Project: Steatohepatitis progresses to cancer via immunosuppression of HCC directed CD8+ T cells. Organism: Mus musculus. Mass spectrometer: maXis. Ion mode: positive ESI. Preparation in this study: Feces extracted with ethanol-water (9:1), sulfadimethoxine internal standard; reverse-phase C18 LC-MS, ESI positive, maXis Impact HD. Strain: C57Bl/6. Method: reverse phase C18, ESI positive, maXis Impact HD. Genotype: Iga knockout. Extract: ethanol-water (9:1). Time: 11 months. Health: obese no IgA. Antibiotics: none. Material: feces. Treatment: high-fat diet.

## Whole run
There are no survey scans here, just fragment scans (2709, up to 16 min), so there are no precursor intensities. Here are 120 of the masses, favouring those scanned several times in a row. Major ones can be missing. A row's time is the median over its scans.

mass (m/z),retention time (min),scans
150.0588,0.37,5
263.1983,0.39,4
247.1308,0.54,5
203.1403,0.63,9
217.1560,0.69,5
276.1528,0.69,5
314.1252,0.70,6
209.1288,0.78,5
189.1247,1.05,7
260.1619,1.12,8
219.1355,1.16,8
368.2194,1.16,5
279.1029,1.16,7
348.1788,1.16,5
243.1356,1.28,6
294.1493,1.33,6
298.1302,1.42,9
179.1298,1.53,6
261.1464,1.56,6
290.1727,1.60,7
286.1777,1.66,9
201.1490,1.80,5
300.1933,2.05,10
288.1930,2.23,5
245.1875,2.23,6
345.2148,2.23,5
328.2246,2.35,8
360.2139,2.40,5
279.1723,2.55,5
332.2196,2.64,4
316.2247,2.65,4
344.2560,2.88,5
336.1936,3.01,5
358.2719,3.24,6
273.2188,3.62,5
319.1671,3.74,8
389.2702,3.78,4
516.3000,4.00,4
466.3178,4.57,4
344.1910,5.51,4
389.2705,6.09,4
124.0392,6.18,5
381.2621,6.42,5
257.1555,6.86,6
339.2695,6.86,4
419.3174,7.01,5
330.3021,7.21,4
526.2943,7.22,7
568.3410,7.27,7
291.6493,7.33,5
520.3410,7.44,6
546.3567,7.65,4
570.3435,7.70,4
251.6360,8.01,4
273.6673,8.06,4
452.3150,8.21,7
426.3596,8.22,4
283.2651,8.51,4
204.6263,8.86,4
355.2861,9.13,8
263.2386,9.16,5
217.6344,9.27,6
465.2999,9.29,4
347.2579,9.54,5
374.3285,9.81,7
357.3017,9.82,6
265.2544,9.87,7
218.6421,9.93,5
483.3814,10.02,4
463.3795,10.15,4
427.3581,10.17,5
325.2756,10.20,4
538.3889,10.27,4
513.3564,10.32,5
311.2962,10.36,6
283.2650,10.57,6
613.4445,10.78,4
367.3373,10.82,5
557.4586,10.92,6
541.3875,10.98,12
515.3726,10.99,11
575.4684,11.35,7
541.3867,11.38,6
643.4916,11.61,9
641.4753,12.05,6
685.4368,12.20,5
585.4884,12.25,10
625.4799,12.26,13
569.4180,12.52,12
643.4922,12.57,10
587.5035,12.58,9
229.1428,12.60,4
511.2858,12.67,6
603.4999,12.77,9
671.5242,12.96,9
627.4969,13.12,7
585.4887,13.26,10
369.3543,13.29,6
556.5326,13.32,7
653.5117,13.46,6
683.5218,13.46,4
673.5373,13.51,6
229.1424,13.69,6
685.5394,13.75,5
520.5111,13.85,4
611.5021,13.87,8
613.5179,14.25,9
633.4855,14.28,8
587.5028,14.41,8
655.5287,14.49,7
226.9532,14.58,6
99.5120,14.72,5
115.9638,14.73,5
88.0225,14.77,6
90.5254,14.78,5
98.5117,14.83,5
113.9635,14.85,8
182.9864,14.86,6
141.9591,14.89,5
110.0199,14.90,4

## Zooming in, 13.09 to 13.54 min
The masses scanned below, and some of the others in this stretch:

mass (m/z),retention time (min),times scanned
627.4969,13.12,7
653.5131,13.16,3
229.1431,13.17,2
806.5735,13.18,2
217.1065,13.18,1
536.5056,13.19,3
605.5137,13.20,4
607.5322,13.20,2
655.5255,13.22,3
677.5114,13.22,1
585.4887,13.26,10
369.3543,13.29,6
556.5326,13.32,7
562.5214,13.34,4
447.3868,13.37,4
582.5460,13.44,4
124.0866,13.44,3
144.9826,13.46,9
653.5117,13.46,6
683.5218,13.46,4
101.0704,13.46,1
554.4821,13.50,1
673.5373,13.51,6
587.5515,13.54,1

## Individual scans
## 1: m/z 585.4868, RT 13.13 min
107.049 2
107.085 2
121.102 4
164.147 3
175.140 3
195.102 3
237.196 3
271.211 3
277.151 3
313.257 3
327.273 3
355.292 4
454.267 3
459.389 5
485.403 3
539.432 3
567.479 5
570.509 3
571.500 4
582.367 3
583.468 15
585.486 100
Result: Best ion formula, uncertain: C38H65O4+. This scan alone may not settle the call.

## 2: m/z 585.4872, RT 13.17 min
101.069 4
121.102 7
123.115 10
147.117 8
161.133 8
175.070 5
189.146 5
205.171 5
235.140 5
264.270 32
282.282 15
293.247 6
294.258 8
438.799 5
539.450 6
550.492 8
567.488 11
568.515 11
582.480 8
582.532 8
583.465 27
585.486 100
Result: The ion is C38H65O4+. This scan alone may not settle the call.

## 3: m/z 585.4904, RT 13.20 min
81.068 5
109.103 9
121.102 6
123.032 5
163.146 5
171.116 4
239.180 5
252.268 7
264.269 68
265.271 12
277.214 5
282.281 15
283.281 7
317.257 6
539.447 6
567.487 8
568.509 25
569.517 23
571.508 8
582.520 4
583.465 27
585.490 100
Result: Best ion formula, uncertain: C38H65O4+. This scan alone may not settle the call. Some main peaks are unassigned, so the spectrum may be mixed.

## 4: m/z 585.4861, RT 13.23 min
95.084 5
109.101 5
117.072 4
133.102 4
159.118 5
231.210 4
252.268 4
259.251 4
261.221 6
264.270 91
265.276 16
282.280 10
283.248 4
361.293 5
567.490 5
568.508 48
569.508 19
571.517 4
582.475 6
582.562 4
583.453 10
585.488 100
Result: Best ion formula, uncertain: C33H65N2O6+.
Annotated peaks: 109.101 C8H13+; 252.268 C17H34N+; 261.221 C18H29O+; 264.270 C18H34N+; 282.280 C18H36NO+; 361.293 C20H41O5+; 585.488 C33H65N2O6+ precursor
Chance of each structure for C33H61NO6 [M+NH4]+: CCCCCCCCCCCCCC=CC(O)C(COC(=O)CCC(=O)OC(C)C)NC(=O)CCCCCCC 0.10; other 0.90

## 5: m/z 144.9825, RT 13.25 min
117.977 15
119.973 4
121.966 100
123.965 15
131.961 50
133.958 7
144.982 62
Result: Likely inorganic or metal-containing ion.

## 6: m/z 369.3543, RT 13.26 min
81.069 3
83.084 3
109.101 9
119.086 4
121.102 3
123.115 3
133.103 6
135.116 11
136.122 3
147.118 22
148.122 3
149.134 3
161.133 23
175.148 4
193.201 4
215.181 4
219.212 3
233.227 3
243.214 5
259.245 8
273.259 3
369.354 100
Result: C27H45+; most likely C27H48O2 as [M+H-2H2O]+. No structure assigned.
Annotated peaks: 81.069 C6H9+; 109.101 C8H13+; 119.086 C9H11+; 121.102 C9H13+; 135.116 C10H15+; 149.134 C11H17+; 161.133 C12H17+; 175.148 C13H19+; 219.212 C16H27+; 233.227 C17H29+; 273.259 C20H33+ loss of C7H12; 369.354 C27H45+ precursor
Chance of each structure for C27H48O2 [M+H-2H2O]+: 5-beta-cholestan-3-beta,6-beta-diol, CC(C)CCCC(C)C1CCC2C3CC(O)C4CC(O)CCC4(C)C3CCC12C 0.13; CC(C)CCCC(C)C1CCC2C3CCC4CC(O)CC(O)C4(C)C3CCC12C 0.06; 5beta-cholestane-3alpha,7alpha-diol, CC(C)CCCC(C)C1CCC2C3C(O)CC4CC(O)CCC4(C)C3CCC12C 0.05; 5alpha-Hydroxycholesterol, CC(C)CCCC(C)C1CCC2C3CCC4(O)CC(O)CCC4(C)C3CCC12C 0.05; other 0.71

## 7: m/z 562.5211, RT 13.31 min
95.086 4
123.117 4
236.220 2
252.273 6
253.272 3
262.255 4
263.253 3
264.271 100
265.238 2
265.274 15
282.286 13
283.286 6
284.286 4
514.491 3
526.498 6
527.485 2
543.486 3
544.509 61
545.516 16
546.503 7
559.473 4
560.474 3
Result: C36H68NO3+; most likely C36H67NO3 as [M+H]+. No structure assigned.
Annotated peaks: 95.086 C7H11+; 264.271 C18H34N+; 526.498 C36H64NO+ loss of 2 H2O; 544.509 C36H66NO2+ loss of H2O; 545.516 C36H67NO2+•

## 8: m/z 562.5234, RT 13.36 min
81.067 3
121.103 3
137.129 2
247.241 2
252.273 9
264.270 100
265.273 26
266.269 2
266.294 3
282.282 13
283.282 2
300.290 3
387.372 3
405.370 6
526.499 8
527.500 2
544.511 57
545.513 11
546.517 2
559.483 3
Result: ceramide; Cer 18:1;O2/18:2; C36H67NO3; [M+H]+.
Annotated peaks: 264.270 C18H34N+; 405.370 C27H49O2+; 526.499 C36H64NO+ loss of 2 H2O; 544.511 C36H66NO2+ loss of H2O

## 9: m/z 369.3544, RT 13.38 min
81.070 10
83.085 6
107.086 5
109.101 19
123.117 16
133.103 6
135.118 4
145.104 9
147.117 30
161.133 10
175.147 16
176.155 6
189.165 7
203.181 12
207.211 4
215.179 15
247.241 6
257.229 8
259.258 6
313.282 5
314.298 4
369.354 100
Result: Likely Cholesterol, CC(C)CCCC(C)C1CCC2C3CC=C4CC(O)CCC4(C)C3CCC12C or a close isomer (C27H46O, [M+H-H2O]+).
Annotated peaks: 81.070 C6H9+; 83.085 C6H11+; 107.086 C8H11+; 109.101 C8H13+; 123.117 C9H15+; 135.118 C10H15+; 147.117 C11H15+; 161.133 C12H17+; 175.147 C13H19+; 176.155 C13H20+•; 189.165 C14H21+; 207.211 C15H27+; 215.179 C16H23+; 247.241 C18H31+; 314.298 C23H38+•; 369.354 C27H45+ precursor
Chance of each structure: Cholesterol, CC(C)CCCC(C)C1CCC2C3CC=C4CC(O)CCC4(C)C3CCC12C as [M+H-H2O]+ 0.15; CC(C)CCCC(C)C1CC2C3CC=C4CC(O)CCC4(C)C3CCC2(C)C1 as [M+H-H2O]+ 0.11; CCCCCCC(C)C1CCC2C3CC=C4CC(O)CCC4(C)C3CCC12C as [M+H-H2O]+ 0.07; CC(CCC(C)(C)C)C1CCC2C3CC=C4CC(O)CCC4(C)C3CCC12C as [M+H-H2O]+ 0.04; 5-beta-cholestan-3-beta,6-beta-diol, CC(C)CCCC(C)C1CCC2C3CC(O)C4CC(O)CCC4(C)C3CCC12C as [M+H-2H2O]+ 0.03; other 0.60

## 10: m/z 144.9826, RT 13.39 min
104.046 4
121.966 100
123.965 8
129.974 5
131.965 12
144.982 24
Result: Likely inorganic or metal-containing ion.

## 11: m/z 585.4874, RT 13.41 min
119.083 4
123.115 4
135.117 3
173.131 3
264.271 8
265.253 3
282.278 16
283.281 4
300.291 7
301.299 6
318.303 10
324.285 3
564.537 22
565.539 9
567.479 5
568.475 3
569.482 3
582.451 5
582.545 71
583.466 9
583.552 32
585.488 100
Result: Best ion formula, uncertain: C38H65O4+. This scan alone may not settle the call. Some main peaks are unassigned, so the spectrum may be mixed.

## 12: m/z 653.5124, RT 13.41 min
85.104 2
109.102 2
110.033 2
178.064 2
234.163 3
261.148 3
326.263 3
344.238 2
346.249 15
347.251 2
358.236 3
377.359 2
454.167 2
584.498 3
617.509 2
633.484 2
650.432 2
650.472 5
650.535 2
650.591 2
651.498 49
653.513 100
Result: Candidate ion formulas, none certain: C37H69N2O7+, score 0.18.

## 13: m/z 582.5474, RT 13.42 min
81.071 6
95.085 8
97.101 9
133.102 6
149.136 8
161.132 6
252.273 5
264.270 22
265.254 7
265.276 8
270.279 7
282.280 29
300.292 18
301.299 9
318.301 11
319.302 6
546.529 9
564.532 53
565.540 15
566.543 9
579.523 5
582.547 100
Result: C36H72NO4+; most likely C36H71NO4 as [M+H]+. No structure assigned.
Annotated peaks: 81.071 C6H9+; 95.085 C7H11+; 97.101 C7H13+; 133.102 C10H13+; 161.132 C12H17+; 264.270 C18H34N+; 265.254 C18H33O+; 270.279 C17H36NO+; 282.280 C18H36NO+; 300.292 C18H38NO2+; 318.301 C18H40NO3+; 546.529 C36H68NO2+ loss of 2 H2O; 564.532 C36H70NO3+ loss of H2O; 582.547 C36H72NO4+ precursor

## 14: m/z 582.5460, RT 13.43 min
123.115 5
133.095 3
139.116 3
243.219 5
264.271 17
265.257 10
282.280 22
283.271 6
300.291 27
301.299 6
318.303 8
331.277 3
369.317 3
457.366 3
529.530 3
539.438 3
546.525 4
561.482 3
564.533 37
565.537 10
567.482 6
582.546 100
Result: The ion is C36H72NO4+. This scan alone may not settle the call.
Annotated peaks: 282.280 C18H36NO+; 300.291 C18H38NO2+; 546.525 C36H68NO2+ loss of 2 H2O; 564.533 C36H70NO3+ loss of H2O; 582.546 C36H72NO4+ precursor

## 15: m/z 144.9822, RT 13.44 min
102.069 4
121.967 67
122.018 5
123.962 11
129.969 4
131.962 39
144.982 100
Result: Likely inorganic or metal-containing ion.

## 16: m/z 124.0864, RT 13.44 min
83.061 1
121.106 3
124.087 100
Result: The ion is C6H10N3+. This scan alone may not settle the call.

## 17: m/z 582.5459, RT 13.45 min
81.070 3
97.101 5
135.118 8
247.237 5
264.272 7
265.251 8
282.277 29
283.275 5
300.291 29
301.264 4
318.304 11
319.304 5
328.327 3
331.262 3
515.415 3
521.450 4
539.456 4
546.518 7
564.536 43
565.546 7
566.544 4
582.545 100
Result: The ion is C36H72NO4+. This scan alone may not settle the call.
Annotated peaks: 81.070 C6H9+; 97.101 C7H13+; 265.251 C18H33O+; 300.291 C18H38NO2+; 564.536 C36H70NO3+ loss of H2O; 582.545 C36H72NO4+ precursor

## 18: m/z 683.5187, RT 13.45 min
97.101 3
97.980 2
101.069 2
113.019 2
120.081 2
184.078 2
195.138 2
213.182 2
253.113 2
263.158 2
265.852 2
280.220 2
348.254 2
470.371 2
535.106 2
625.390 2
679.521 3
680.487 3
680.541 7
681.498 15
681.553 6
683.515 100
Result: Fragments with one fitting formula: 120.081 C8H10N+, 97.101 C7H13+.

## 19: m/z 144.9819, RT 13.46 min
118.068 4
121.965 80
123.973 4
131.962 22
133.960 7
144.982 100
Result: Likely inorganic or metal-containing ion.

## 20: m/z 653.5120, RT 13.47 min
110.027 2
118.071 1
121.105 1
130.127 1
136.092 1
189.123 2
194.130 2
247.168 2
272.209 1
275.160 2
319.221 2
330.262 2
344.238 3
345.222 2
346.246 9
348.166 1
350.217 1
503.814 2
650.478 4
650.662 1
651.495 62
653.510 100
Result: Best ion formula, uncertain: C40H70NaO5+. Another ion of the same compound would help confirm this.

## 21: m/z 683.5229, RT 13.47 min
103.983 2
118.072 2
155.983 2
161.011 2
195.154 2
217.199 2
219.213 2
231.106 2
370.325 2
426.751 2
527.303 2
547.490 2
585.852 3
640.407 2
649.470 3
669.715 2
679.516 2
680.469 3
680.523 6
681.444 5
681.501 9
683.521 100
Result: Best ion formula, uncertain: C43H71O6+. This scan alone may not settle the call.

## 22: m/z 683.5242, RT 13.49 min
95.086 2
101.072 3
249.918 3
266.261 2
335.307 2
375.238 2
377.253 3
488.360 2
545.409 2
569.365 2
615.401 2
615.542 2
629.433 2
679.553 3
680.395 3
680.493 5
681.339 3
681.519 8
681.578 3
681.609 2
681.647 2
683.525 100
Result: Best ion formula, uncertain: C43H71O6+. This scan alone may not settle the call.

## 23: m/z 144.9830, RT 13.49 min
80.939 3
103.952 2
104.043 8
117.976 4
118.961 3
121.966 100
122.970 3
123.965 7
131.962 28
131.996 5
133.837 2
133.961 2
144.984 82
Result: Likely inorganic or metal-containing ion.

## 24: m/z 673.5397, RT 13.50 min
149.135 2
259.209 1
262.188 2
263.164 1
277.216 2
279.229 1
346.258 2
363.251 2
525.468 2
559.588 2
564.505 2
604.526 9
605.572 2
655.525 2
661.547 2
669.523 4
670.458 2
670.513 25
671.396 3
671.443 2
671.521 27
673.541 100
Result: Best ion formula, uncertain: C42H73O6+. This scan alone may not settle the call.

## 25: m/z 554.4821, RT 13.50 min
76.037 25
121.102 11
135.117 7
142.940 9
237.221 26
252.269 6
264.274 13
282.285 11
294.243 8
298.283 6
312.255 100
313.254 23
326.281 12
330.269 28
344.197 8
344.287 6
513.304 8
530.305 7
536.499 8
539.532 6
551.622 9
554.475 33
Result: C33H64NO5+; most likely C33H63NO5 as [M+H]+. No structure assigned.
Annotated peaks: 121.102 C9H13+; 135.117 C10H15+; 237.221 C16H29O+; 252.269 C17H34N+; 294.243 C18H32NO2+; 312.255 C18H34NO3+; 554.475 C33H64NO5+ precursor
Chance of each structure for C33H63NO5 [M+H]+: Topostin B-553, CCCCCCCCCCCCCC(CC(=O)NCC(=O)O)OC(=O)CCCCCCCCCCCC(C)C 0.22; 2-(7-icosanoyloxyundecanoylamino)acetic acid, CCCCCCCCCCCCCCCCCCCC(=O)OC(CCCC)CCCCCC(=O)NCC(=O)O 0.05; 2-(9-tetradecanoyloxyheptadecanoylamino)acetic acid, CCCCCCCCCCCCCC(=O)OC(CCCCCCCC)CCCCCCCC(=O)NCC(=O)O 0.04; CC(C)CCCCCCCCCCCC(=O)OC(CCCCCCCCCCC(C)C)CC(=O)NCC(=O)O 0.03; other 0.66

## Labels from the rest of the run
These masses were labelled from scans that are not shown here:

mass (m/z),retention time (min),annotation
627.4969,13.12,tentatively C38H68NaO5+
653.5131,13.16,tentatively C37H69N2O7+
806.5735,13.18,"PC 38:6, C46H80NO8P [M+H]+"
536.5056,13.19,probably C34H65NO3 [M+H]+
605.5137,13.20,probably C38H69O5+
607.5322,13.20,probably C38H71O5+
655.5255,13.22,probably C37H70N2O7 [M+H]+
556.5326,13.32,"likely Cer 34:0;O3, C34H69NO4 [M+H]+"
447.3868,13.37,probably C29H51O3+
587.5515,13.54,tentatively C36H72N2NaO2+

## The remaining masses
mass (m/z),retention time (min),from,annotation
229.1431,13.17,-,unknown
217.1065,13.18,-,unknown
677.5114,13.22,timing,probably [M+Na]+ of the molecule that gives 655.5255 (C37H70N2O7)
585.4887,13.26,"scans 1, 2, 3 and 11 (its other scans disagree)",tentatively C38H65O4+
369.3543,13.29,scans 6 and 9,"likely Cholesterol or an isomer, C27H46O [M+H-H2O]+"
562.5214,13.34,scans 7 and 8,"Cer 18:1;O2/18:2, C36H67NO3 [M+H]+"
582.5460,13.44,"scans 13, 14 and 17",probably C36H71NO4 [M+H]+
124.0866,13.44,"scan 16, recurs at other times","probably C6H10N3+ (perhaps background, or a peak's tail)"
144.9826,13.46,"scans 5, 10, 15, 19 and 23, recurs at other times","probably an inorganic or metal-containing ion (perhaps background, or a peak's tail)"
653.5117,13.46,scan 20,tentatively C40H70NaO5+
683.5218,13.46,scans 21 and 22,tentatively C43H71O6+
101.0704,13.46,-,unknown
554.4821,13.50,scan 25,probably C33H63NO5 [M+H]+
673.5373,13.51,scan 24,tentatively C42H73O6+

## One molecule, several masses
- At 13.22 min, 2 masses probably come from one molecule, C37H70N2O7: 655.5255 [M+H]+ and 677.5114 [M+Na]+.